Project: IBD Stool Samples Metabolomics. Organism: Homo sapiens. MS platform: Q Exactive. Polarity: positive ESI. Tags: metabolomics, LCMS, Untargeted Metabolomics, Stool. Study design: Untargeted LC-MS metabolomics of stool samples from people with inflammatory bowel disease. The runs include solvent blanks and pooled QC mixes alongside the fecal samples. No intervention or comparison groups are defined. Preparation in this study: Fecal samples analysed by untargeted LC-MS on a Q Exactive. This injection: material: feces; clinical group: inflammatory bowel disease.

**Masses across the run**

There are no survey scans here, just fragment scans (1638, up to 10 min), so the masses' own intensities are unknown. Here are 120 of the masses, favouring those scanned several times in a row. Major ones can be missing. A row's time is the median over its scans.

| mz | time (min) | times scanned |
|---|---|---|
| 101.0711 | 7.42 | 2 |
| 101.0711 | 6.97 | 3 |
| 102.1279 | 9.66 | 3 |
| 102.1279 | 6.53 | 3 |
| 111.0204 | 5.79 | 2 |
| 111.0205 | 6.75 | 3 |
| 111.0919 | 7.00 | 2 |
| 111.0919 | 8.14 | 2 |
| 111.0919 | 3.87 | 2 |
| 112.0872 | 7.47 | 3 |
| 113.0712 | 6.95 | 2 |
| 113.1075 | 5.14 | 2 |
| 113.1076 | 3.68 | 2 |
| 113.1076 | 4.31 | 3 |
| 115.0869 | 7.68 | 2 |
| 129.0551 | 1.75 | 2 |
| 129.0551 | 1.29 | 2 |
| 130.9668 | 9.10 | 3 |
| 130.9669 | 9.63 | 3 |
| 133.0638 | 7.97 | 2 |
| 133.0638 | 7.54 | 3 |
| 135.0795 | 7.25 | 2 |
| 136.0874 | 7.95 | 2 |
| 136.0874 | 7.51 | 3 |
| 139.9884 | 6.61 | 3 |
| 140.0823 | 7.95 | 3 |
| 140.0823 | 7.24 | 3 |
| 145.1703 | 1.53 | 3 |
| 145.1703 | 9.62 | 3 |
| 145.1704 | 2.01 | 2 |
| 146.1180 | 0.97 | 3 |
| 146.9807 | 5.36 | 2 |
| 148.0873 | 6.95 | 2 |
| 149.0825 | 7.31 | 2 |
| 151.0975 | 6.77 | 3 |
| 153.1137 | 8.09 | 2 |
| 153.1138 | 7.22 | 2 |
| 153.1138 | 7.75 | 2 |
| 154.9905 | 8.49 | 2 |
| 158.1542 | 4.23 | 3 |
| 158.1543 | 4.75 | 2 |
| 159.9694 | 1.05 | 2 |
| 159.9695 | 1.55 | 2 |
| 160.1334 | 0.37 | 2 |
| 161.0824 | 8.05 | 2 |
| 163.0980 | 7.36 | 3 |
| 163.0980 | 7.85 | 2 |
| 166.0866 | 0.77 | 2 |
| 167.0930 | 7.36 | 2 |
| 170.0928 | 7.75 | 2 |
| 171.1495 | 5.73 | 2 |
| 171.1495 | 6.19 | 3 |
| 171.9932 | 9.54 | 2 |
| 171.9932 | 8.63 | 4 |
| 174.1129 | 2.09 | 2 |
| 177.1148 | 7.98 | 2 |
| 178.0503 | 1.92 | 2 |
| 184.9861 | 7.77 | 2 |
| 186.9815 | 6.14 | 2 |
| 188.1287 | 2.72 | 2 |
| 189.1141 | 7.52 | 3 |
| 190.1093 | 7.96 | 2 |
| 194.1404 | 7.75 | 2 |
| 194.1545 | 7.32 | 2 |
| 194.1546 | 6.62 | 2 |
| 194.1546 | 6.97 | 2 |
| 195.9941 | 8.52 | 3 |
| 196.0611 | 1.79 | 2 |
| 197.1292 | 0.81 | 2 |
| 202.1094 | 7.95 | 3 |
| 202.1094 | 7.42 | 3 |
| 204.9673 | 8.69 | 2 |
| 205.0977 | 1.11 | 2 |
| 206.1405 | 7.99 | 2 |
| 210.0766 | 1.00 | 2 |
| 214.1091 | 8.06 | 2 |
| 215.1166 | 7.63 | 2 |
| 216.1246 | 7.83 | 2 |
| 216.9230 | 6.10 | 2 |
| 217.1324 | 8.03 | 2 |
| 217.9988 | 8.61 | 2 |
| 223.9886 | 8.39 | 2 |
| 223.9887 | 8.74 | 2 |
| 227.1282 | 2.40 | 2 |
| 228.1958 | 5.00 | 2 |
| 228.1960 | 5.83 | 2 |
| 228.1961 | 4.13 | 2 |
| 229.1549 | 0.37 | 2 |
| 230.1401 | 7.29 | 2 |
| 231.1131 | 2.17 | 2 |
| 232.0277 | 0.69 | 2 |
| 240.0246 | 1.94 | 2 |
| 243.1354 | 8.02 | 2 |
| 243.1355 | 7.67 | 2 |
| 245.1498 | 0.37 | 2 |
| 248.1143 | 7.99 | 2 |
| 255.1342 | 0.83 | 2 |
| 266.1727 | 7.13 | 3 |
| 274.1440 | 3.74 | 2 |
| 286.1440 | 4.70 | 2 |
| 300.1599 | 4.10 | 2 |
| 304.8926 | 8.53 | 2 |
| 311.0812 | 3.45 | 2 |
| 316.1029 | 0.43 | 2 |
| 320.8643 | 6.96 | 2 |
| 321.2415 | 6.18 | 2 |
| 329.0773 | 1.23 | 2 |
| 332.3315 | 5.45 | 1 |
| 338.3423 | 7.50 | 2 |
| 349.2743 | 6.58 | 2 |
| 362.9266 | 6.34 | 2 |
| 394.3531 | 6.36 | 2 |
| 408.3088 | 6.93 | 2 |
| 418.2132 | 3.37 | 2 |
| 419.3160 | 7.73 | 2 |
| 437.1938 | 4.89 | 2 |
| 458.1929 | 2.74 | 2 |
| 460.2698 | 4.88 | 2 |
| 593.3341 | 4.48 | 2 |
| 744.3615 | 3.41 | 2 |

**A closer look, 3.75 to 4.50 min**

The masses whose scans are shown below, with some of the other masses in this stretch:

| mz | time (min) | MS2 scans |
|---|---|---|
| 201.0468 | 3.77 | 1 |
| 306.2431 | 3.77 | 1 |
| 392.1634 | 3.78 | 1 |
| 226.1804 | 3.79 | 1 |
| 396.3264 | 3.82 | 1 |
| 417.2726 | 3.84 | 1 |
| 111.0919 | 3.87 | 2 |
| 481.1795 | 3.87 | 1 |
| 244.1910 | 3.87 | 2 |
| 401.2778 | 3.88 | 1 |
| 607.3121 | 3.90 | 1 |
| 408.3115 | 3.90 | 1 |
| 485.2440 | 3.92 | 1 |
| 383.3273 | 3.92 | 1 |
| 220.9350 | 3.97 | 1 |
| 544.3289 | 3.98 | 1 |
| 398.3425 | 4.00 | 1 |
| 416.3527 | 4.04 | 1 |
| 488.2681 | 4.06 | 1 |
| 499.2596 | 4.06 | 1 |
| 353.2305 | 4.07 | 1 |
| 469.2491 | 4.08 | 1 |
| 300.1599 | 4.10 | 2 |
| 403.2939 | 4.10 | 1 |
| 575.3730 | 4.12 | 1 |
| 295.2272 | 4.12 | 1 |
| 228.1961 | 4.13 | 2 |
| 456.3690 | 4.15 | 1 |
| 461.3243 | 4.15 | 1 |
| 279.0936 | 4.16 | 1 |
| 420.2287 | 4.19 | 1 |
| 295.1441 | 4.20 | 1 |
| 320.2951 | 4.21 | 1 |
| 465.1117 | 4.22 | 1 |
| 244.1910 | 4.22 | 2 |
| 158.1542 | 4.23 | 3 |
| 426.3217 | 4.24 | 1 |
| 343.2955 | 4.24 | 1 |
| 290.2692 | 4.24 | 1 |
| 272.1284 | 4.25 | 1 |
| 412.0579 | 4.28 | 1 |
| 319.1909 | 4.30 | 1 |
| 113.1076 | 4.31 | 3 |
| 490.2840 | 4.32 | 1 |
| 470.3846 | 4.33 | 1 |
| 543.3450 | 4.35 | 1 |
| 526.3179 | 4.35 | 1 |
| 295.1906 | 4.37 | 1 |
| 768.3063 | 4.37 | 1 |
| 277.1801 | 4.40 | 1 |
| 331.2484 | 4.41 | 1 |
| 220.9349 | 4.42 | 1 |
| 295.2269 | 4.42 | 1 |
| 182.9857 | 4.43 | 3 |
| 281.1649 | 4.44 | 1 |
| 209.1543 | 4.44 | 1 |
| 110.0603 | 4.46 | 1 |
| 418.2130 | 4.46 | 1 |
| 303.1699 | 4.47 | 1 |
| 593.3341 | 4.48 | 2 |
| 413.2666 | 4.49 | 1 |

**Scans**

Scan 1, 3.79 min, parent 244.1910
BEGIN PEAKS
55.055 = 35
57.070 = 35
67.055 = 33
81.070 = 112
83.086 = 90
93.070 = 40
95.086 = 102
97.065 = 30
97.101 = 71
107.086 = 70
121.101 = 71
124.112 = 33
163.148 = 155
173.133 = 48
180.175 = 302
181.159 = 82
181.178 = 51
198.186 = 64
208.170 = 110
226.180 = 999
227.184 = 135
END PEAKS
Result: Ion C13H26NO3+, likely [M+H]+ of C13H25NO3; structure open. Likely class: Fatty Acyls.
Peak assignments: 81.070 C6H9+ | 83.086 C6H11+ | 95.086 C7H11+ | 97.101 C7H13+ | 107.086 C8H11+ | 121.101 C9H13+ | 163.148 C12H19+ | 173.133 C13H17+ | 180.175 C12H22N+ (loss of CH2O2 + H2O) | 181.159 C12H21O+ (loss of CH5NO2) | 198.186 C12H24NO+ (loss of CH2O2) | 208.170 C13H22NO+ (loss of 2 H2O) | 226.180 C13H24NO2+ (loss of H2O)
Chance of each structure for C13H25NO3 [M+H]+: 13-amino-13-oxotridecanoic acid, NC(=O)CCCCCCCCCCCC(=O)O (in silico): 0.21 | something else: 0.79

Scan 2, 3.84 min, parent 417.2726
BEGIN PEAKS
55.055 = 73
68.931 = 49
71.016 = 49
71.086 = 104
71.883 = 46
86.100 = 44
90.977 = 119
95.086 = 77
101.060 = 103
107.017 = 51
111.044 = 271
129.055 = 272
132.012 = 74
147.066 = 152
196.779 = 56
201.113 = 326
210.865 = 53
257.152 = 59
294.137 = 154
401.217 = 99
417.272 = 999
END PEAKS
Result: The ion is C22H38N2NaO4+. Another ion of the same compound would help confirm this.
Peak assignments: 55.055 C4H7+ | 71.086 C5H11+ | 95.086 C7H11+ | 101.060 C5H9O2+ | 111.044 C6H7O2+ | 129.055 C6H9O3+ | 147.066 C6H11O4+ | 201.113 C10H17O4+ | 257.152 C15H22NaO2+ | 417.272 C22H38N2NaO4+ precursor

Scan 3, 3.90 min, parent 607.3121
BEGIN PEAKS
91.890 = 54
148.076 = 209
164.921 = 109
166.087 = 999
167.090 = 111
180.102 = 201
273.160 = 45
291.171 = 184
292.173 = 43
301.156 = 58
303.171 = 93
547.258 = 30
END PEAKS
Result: Ion C33H43N4O7+, likely [M+H]+ of C33H42N4O7; structure open. Likely class: Tetrapyrroles and derivatives.
Peak assignments: 148.076 C9H10NO+ | 166.087 C9H12NO2+ | 180.102 C10H14NO2+ | 273.160 C16H21N2O2+ | 291.171 C16H23N2O3+ | 301.156 C17H21N2O3+ | 303.171 C17H23N2O3+

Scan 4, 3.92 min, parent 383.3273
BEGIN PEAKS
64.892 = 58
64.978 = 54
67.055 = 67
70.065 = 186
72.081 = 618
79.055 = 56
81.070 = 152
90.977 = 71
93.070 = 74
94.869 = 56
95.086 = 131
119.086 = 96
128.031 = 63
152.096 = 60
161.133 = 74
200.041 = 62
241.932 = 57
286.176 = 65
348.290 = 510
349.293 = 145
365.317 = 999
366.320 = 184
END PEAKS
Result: Ion C22H43N2O3+, likely [M+H]+ of C22H42N2O3; structure open.
Peak assignments: 67.055 C5H7+ | 70.065 C4H8N+ | 72.081 C4H10N+ | 79.055 C6H7+ | 81.070 C6H9+ | 93.070 C7H9+ | 95.086 C7H11+ | 119.086 C9H11+ | 161.133 C12H17+ | 348.290 C22H38NO2+ (loss of H2O + NH3) | 365.317 C22H41N2O2+ (loss of H2O)

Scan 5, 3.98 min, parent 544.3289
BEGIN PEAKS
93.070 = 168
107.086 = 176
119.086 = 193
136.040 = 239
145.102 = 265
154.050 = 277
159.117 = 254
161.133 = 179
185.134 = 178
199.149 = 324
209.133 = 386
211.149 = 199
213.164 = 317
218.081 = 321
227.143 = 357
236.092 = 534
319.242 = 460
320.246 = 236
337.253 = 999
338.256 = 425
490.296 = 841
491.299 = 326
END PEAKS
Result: Ion C31H46NO7+, likely [M+H]+ of C31H45NO7; structure open. Likely class: Steroids and steroid derivatives.
Peak assignments: 93.070 C7H9+ | 107.086 C8H11+ | 119.086 C9H11+ | 136.040 C7H6NO2+ | 145.102 C11H13+ | 154.050 C7H8NO3+ | 159.117 C12H15+ | 161.133 C12H17+ | 185.134 C14H17+ | 199.149 C15H19+ | 209.133 C16H17+ | 211.149 C16H19+ | 213.164 C16H21+ | 218.081 C12H12NO3+ | 227.143 C16H19O+ | 236.092 C12H14NO4+ | 319.242 C24H31+ | 337.253 C24H33O+ | 490.296 C31H40NO4+ (loss of 3 H2O)
Chance of each structure for C31H45NO7 [M+H]+: CC(CCC(=O)Nc1ccc(O)c(C(=O)O)c1)C1CCC2C3C(O)CC4CC(O)CCC4(C)C3CC(O)C12C (in silico): 0.19 | something else: 0.81

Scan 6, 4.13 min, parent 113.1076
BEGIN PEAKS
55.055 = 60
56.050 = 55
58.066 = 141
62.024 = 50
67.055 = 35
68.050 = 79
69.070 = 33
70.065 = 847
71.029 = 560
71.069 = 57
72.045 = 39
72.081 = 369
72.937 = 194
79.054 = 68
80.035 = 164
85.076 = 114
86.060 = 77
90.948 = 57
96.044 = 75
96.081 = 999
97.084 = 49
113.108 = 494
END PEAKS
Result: The ion is C6H13N2+.
Peak assignments: 55.055 C4H7+ (loss of C2H6N2) | 56.050 C3H6N+ (loss of C3H7N) | 58.066 C3H8N+ (loss of C3H5N) | 68.050 C4H6N+ (loss of C2H7N) | 70.065 C4H8N+ (loss of C2H5N) | 72.081 C4H10N+ (loss of C2H3N) | 85.076 C4H9N2+ (loss of C2H4) | 96.081 C6H10N+ (loss of NH3) | 113.108 C6H13N2+ precursor

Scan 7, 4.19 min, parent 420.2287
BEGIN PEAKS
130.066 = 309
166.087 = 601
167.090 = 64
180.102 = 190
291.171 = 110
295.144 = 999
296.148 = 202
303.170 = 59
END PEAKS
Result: Ion formula probably C25H30N3O3+.
Peak assignments: 130.066 C9H8N+ | 166.087 C9H12NO2+ | 180.102 C10H14NO2+ | 291.171 C16H23N2O3+ | 295.144 C18H19N2O2+ | 303.170 C17H23N2O3+

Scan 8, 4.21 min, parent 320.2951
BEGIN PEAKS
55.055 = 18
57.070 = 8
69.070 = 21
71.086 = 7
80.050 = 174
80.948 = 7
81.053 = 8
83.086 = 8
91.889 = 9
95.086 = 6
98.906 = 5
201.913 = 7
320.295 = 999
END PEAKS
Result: Ion C21H38NO+, likely [M]+ of C21H38NO; structure open. Likely class: Pyridines and derivatives.
Peak assignments: 55.055 C4H7+ | 57.070 C4H9+ | 69.070 C5H9+ | 80.050 C5H6N+ | 83.086 C6H11+ | 320.295 C21H38NO+ precursor
Chance of each structure for C21H38NO [M]+: 16-pyridin-1-ium-1-ylhexadecan-1-ol, OCCCCCCCCCCCCCCCC[n+]1ccccc1: 0.16 | something else: 0.84

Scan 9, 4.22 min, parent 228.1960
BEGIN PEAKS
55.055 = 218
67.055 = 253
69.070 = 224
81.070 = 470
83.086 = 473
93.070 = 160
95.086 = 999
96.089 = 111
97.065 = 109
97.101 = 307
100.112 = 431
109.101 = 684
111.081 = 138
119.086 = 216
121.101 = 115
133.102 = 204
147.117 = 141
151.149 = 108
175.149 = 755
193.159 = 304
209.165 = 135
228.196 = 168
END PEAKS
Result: The ion is C13H26NO2+. Likely class: Fatty Acyls.
Peak assignments: 55.055 C4H7+ | 67.055 C5H7+ | 69.070 C5H9+ | 81.070 C6H9+ | 83.086 C6H11+ | 93.070 C7H9+ | 95.086 C7H11+ | 97.065 C6H9O+ | 97.101 C7H13+ | 100.112 C6H14N+ | 109.101 C8H13+ | 111.081 C7H11O+ | 119.086 C9H11+ | 121.101 C9H13+ | 133.102 C10H13+ | 147.117 C11H15+ | 151.149 C11H19+ (loss of C2H7NO2) | 175.149 C13H19+ (loss of 2 H2O + NH3) | 193.159 C13H21O+ (loss of H2O + NH3) | 228.196 C13H26NO2+ precursor

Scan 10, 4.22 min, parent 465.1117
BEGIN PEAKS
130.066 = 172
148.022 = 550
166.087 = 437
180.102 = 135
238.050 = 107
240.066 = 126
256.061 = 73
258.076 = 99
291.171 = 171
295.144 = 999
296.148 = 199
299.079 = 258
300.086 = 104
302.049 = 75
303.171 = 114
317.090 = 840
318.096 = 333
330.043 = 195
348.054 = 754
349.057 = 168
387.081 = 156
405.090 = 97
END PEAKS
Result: Formula candidates: C24H21N2O6S+, score 0.55; C16H25N4O8S2+, score 0.14. If right, neutral C24H20N2O6S, [M+H]+. Under C24H21N2O6S+: assigned product ions: 405.090 C22H17N2O4S+, 387.081 C22H15N2O3S+, 348.054 C16H14NO6S+, 330.043 C16H12NO5S+, 302.049 C15H12NO4S+, 258.076 C14H12NO4+, 256.061 C14H10NO4+, 240.066 C14H10NO3+, 238.050 C14H8NO3+, 180.102 C10H14NO2+, 166.087 C9H12NO2+, 148.022 C8H6NS+, 130.066 C9H8N+.

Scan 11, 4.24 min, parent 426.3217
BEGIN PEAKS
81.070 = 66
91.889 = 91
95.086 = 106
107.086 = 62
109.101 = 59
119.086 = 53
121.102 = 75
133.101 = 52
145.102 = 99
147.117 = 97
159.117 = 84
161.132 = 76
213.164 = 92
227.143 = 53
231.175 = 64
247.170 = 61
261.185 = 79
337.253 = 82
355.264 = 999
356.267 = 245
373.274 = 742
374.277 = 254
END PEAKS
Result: Formula C24H40O5, ion [M+NH4]+. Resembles cholic acid (CC(CCC(=O)O)C1CCC2C3C(O)CC4CC(O)CCC4(C)C3CC(O)C12C) but not peak for peak; possibly an isomer. Class: Lipids and lipid-like molecules > Steroids and steroid derivatives.
Peak assignments: 81.070 C6H9+ | 95.086 C7H11+ | 107.086 C8H11+ | 119.086 C9H11+ | 121.102 C9H13+ | 133.101 C10H13+ | 145.102 C11H13+ | 147.117 C11H15+ | 159.117 C12H15+ | 161.132 C12H17+ | 213.164 C16H21+ | 227.143 C16H19O+ | 337.253 C24H33O+ | 355.264 C24H35O2+ | 373.274 C24H37O3+ (loss of 2 H2O + NH3)

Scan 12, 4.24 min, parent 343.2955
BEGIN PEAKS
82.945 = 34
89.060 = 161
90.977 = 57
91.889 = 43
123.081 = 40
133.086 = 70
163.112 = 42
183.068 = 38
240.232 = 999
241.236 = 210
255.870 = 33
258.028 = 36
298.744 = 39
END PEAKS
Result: The ion is C19H39N2O3+. Likely class: Carboxylic acids and derivatives. This scan alone may not settle the call.
Peak assignments: 123.081 C8H11O+ | 163.112 C11H15O+ | 240.232 C15H30NO+

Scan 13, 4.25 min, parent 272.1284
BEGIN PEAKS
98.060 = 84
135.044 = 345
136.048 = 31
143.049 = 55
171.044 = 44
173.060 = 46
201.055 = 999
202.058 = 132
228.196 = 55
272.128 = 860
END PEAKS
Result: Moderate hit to Piperyline, O=C(C=CC=Cc1ccc2c(c1)OCO2)N1CCCC1; C16H17NO3 as [M+H]+. The formula is firmer than the structure. (Organoheterocyclic compounds / Benzodioxoles).
Peak assignments: 98.060 C5H8NO+ | 135.044 C8H7O2+ | 143.049 C10H7O+ | 171.044 C11H7O2+ | 173.060 C11H9O2+ (loss of C5H9NO) | 201.055 C12H9O3+ (loss of C4H9N) | 272.128 C16H18NO3+ precursor

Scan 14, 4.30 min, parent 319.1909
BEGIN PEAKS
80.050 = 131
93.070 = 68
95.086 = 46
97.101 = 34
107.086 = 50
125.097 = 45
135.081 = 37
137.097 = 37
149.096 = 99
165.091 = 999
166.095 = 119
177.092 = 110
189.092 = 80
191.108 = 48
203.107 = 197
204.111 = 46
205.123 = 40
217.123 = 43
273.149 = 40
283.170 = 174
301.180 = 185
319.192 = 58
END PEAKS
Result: The ion is C19H27O4+.
Peak assignments: 93.070 C7H9+ | 95.086 C7H11+ | 107.086 C8H11+ | 125.097 C8H13O+ | 149.096 C10H13O+ | 165.091 C10H13O2+ | 177.092 C11H13O2+ | 189.092 C12H13O2+ | 191.108 C12H15O2+ | 203.107 C13H15O2+ | 217.123 C14H17O2+ | 283.170 C19H23O2+ (loss of 2 H2O) | 301.180 C19H25O3+ (loss of H2O) | 319.192 C19H27O4+ precursor

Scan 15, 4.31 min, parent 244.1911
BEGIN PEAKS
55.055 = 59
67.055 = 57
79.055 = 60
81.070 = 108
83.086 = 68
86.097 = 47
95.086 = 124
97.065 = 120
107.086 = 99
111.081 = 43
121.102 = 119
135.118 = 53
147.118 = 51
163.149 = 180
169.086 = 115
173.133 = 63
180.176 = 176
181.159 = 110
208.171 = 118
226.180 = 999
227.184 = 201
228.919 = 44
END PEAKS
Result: Ion C13H26NO3+, likely [M+H]+ of C13H25NO3; structure open. Likely class: Fatty Acyls.
Peak assignments: 55.055 C4H7+ | 67.055 C5H7+ | 79.055 C6H7+ | 81.070 C6H9+ | 83.086 C6H11+ | 86.097 C5H12N+ | 95.086 C7H11+ | 97.065 C6H9O+ | 107.086 C8H11+ | 111.081 C7H11O+ | 121.102 C9H13+ | 135.118 C10H15+ | 147.118 C11H15+ | 163.149 C12H19+ | 173.133 C13H17+ | 180.176 C12H22N+ (loss of CH2O2 + H2O) | 181.159 C12H21O+ (loss of CH5NO2) | 208.171 C13H22NO+ (loss of 2 H2O) | 226.180 C13H24NO2+ (loss of H2O)
Chance of each structure for C13H25NO3 [M+H]+: 13-amino-13-oxotridecanoic acid, NC(=O)CCCCCCCCCCCC(=O)O (in silico): 0.21 | something else: 0.79

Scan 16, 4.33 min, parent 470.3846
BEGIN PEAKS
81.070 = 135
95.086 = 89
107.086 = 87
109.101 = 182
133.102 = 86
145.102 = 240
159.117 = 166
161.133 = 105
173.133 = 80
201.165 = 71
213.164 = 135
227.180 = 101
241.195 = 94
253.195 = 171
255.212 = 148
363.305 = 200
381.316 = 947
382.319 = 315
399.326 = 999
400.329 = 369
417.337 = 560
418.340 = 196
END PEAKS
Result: Ion C27H52NO5+, likely [M+NH4]+ of C27H48O5; structure open. Likely class: Steroids and steroid derivatives.
Peak assignments: 81.070 C6H9+ | 95.086 C7H11+ | 107.086 C8H11+ | 109.101 C8H13+ | 133.102 C10H13+ | 145.102 C11H13+ | 159.117 C12H15+ | 161.133 C12H17+ | 173.133 C13H17+ | 201.165 C15H21+ | 213.164 C16H21+ | 227.180 C17H23+ | 241.195 C18H25+ | 253.195 C19H25+ | 255.212 C19H27+ | 381.316 C27H41O+ | 399.326 C27H43O2+ | 417.337 C27H45O3+ (loss of 2 H2O + NH3)
Chance of each structure for C27H48O5 [M+NH4]+: 5beta-Bufol, CC(CCCC(C)(O)CO)C1CCC2C3C(O)CC4CC(O)CCC4(C)C3CC(O)C12C: 0.14 | 5b-Cholestane-3a,7a,12a,24,25-pentol, CC(CCC(O)C(C)(C)O)C1CCC2C3C(O)CC4CC(O)CCC4(C)C3CC(O)C12C: 0.08 | 5b-Cholestane-3a,7a,12a,23R,25-pentol, CC(CC(O)CC(C)(C)O)C1CCC2C3C(O)CC4CC(O)CCC4(C)C3CC(O)C12C: 0.05 | 5beta-cholestane-3alpha,7alpha,12alpha,24,26-pentol, CC(CO)C(O)CCC(C)C1CCC2C3C(O)CC4CC(O)CCC4(C)C3CC(O)C12C: 0.04 | something else: 0.69

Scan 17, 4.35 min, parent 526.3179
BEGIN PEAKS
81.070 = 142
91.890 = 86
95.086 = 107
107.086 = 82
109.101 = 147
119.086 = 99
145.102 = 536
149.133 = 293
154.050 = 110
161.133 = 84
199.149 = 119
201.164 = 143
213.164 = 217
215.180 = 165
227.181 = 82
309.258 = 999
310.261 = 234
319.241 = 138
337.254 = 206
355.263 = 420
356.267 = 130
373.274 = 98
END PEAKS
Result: Ion formula probably C31H44NO6+. This scan alone may not settle the call.
Peak assignments: 81.070 C6H9+ | 95.086 C7H11+ | 107.086 C8H11+ | 109.101 C8H13+ | 119.086 C9H11+ | 145.102 C11H13+ | 149.133 C11H17+ | 154.050 C7H8NO3+ | 161.133 C12H17+ | 199.149 C15H19+ | 201.164 C15H21+ | 213.164 C16H21+ | 215.180 C16H23+ | 227.181 C17H23+ | 309.258 C23H33+ | 337.254 C24H33O+ | 355.263 C24H35O2+ | 373.274 C24H37O3+
Chance of each structure for C31H45NO7 [M+H-H2O]+: CC(CCC(=O)Nc1ccc(O)c(C(=O)O)c1)C1CCC2C3C(O)CC4CC(O)CCC4(C)C3CC(O)C12C (in silico): 0.13 | something else: 0.87

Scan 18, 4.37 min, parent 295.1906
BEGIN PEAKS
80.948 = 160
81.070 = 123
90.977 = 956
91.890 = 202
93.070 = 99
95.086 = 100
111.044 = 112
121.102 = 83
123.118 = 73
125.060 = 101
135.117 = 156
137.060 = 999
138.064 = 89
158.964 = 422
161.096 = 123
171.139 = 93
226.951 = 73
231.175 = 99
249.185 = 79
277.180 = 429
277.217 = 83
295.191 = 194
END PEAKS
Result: The ion is C17H27O4+. Possibly formed in the source.
Peak assignments: 81.070 C6H9+ | 93.070 C7H9+ | 95.086 C7H11+ | 111.044 C6H7O2+ | 121.102 C9H13+ | 123.118 C9H15+ | 125.060 C7H9O2+ | 135.117 C10H15+ | 137.060 C8H9O2+ | 161.096 C11H13O+ | 171.139 C10H19O2+ | 231.175 C16H23O+ (loss of CH2O2 + H2O) | 249.185 C16H25O2+ (loss of CH2O2) | 277.180 C17H25O3+ (loss of H2O) | 295.191 C17H27O4+ precursor

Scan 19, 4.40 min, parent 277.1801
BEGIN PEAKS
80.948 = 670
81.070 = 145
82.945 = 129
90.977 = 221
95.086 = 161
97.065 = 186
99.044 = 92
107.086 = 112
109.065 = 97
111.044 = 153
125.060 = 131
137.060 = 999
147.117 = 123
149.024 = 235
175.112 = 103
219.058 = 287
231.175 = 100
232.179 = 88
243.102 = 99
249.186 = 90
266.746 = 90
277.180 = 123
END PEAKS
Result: The ion is C17H25O3+. Possibly formed in the source.
Peak assignments: 81.070 C6H9+ | 95.086 C7H11+ | 97.065 C6H9O+ | 99.044 C5H7O2+ | 107.086 C8H11+ | 109.065 C7H9O+ | 111.044 C6H7O2+ | 125.060 C7H9O2+ | 137.060 C8H9O2+ | 147.117 C11H15+ | 149.024 C8H5O3+ | 175.112 C12H15O+ | 231.175 C16H23O+ (loss of CH2O2) | 249.186 C16H25O2+ (loss of CO) | 277.180 C17H25O3+ precursor

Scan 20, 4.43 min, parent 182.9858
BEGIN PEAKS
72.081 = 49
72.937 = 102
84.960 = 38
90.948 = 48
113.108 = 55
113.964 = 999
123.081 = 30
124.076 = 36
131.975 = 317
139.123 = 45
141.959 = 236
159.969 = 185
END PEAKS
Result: Reads as inorganic or metal-containing ion.

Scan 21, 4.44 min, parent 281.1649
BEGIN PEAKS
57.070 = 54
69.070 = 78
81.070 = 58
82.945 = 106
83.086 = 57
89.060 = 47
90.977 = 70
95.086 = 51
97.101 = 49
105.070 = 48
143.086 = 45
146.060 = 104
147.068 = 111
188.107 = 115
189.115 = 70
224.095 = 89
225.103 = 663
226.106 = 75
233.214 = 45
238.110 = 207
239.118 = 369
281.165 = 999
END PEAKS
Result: Ion formula probably C18H21N2O+.
Peak assignments: 57.070 C4H9+ | 69.070 C5H9+ | 81.070 C6H9+ | 83.086 C6H11+ | 95.086 C7H11+ | 97.101 C7H13+ | 105.070 C8H9+ | 143.086 C11H11+ | 146.060 C9H8NO+ | 147.068 C9H9NO+• | 188.107 C12H14NO+ (loss of C6H7N) | 189.115 C12H15NO+• | 224.095 C14H12N2O+• | 225.103 C14H13N2O+ (loss of C4H8) | 238.110 C15H14N2O+• | 239.118 C15H15N2O+ (loss of C3H6) | 281.165 C18H21N2O+ precursor

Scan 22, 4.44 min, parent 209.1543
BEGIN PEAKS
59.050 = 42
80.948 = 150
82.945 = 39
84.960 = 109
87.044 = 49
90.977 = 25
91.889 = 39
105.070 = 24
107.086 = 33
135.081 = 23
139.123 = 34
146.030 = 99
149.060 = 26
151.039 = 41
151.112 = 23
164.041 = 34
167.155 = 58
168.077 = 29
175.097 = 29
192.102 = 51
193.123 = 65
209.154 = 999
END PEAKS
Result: Ion formula probably C13H21O2+. This scan alone may not settle the call.

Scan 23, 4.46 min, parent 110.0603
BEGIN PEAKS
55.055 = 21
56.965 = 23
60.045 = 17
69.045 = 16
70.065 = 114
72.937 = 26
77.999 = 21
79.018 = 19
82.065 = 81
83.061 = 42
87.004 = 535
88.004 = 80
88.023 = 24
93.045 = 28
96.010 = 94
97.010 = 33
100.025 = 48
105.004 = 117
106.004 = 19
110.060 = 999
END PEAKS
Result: Ion formula probably C6H8NO+. This spectrum alone may not be enough to confirm it.

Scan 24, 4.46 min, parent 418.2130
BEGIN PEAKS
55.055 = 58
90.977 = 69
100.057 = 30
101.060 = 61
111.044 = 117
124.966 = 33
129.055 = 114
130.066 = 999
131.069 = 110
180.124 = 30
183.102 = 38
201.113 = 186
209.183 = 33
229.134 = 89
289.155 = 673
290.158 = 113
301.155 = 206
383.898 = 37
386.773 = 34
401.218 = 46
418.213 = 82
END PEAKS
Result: Ion C25H28N3O3+, likely [M+H]+ of C25H27N3O3; structure open.
Peak assignments: 55.055 C4H7+ | 101.060 C5H9O2+ | 111.044 C6H7O2+ | 129.055 C6H9O3+ | 130.066 C9H8N+ | 229.134 C14H17N2O+ | 289.155 C16H21N2O3+ | 301.155 C17H21N2O3+ | 418.213 C25H28N3O3+ precursor

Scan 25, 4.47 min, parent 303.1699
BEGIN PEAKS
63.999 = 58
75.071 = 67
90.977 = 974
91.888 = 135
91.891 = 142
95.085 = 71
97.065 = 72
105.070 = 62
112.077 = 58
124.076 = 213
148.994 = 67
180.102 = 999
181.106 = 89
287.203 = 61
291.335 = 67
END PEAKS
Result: Ion C17H23N2O3+, likely [M+H]+ of C17H22N2O3; structure open. Much of the strong signal is not assigned to this ion.

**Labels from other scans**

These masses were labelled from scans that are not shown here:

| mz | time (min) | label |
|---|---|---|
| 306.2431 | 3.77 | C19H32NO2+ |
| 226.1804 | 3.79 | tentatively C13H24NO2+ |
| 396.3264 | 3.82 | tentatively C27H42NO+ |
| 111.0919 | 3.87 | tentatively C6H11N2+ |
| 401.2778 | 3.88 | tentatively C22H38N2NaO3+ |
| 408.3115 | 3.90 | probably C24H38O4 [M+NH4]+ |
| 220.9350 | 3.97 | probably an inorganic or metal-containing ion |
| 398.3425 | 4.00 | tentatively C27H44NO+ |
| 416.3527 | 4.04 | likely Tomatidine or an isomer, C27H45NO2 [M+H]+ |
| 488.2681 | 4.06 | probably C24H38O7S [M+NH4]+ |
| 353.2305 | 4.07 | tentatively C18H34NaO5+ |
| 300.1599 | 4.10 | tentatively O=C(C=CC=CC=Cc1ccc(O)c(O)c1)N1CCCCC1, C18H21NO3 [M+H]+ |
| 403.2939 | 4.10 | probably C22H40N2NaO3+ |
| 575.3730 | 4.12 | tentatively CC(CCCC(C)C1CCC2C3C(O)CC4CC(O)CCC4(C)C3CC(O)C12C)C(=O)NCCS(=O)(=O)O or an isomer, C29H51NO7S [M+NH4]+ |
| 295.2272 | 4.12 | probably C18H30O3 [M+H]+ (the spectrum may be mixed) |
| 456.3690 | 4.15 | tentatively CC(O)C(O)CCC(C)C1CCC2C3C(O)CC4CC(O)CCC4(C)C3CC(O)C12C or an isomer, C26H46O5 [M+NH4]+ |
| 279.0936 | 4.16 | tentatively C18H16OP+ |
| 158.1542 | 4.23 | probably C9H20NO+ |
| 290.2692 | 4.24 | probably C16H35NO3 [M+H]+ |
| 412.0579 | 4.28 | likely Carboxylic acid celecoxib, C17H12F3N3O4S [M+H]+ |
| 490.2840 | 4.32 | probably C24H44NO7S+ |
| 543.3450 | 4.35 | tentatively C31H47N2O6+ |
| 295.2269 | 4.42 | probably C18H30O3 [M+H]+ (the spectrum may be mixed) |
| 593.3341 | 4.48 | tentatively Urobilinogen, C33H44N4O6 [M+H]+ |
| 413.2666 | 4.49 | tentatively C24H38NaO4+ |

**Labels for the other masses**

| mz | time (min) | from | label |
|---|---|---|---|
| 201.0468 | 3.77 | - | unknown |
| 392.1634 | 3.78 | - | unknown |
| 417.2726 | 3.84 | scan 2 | probably C22H38N2NaO4+ |
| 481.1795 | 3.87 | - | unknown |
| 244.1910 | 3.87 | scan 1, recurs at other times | probably C13H25NO3 [M+H]+ (perhaps background, or a peak's tail) |
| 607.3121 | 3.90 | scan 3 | probably C33H42N4O7 [M+H]+ |
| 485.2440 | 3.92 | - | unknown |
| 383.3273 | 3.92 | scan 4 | probably C22H42N2O3 [M+H]+ |
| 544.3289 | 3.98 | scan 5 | probably C31H45NO7 [M+H]+ |
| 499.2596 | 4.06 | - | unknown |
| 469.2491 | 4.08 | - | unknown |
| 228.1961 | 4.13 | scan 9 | C13H26NO2+ |
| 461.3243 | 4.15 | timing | probably [M+Na]+ of the molecule that gives 456.3690 (C26H46O5) |
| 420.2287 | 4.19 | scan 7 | tentatively C25H30N3O3+ |
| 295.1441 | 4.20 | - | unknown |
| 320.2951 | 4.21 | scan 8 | probably C21H38NO [M]+ |
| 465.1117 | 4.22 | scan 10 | unknown |
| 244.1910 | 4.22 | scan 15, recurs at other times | probably C13H25NO3 [M+H]+ (perhaps background, or a peak's tail) |
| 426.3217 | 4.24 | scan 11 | tentatively cholic acid or an isomer, C24H40O5 [M+NH4]+ |
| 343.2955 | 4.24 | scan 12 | probably C19H39N2O3+ |
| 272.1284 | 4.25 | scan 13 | tentatively Piperyline or an isomer, C16H17NO3 [M+H]+ |
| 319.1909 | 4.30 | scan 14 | C19H27O4+ |
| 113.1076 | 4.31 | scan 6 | C6H13N2+ |
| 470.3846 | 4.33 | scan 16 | probably C27H48O5 [M+NH4]+ |
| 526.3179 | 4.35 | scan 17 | tentatively C31H44NO6+ |
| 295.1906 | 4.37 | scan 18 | C17H27O4+ |
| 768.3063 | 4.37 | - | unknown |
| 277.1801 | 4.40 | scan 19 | C17H25O3+ |
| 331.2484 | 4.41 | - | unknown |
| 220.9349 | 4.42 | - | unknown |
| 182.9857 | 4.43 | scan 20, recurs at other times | probably an inorganic or metal-containing ion (perhaps background, or a peak's tail) |
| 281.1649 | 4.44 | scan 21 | tentatively C18H21N2O+ |
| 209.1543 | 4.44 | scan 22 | tentatively C13H21O2+ |
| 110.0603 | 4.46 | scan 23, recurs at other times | tentatively C6H8NO+ (perhaps background, or a peak's tail) |
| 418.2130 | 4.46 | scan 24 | probably C25H27N3O3 [M+H]+ |
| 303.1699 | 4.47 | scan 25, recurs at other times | probably C17H22N2O3 [M+H]+ (the spectrum may be mixed) (perhaps background, or a peak's tail) |

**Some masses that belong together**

- At 4.15 min, 2 masses probably come from one molecule, tentatively CC(O)C(O)CCC(C)C1CCC2C3C(O)CC4CC(O)CCC4(C)C3CC(O)C12C or an isomer (C26H46O5): 456.3690 [M+NH4]+ and 461.3243 [M+Na]+.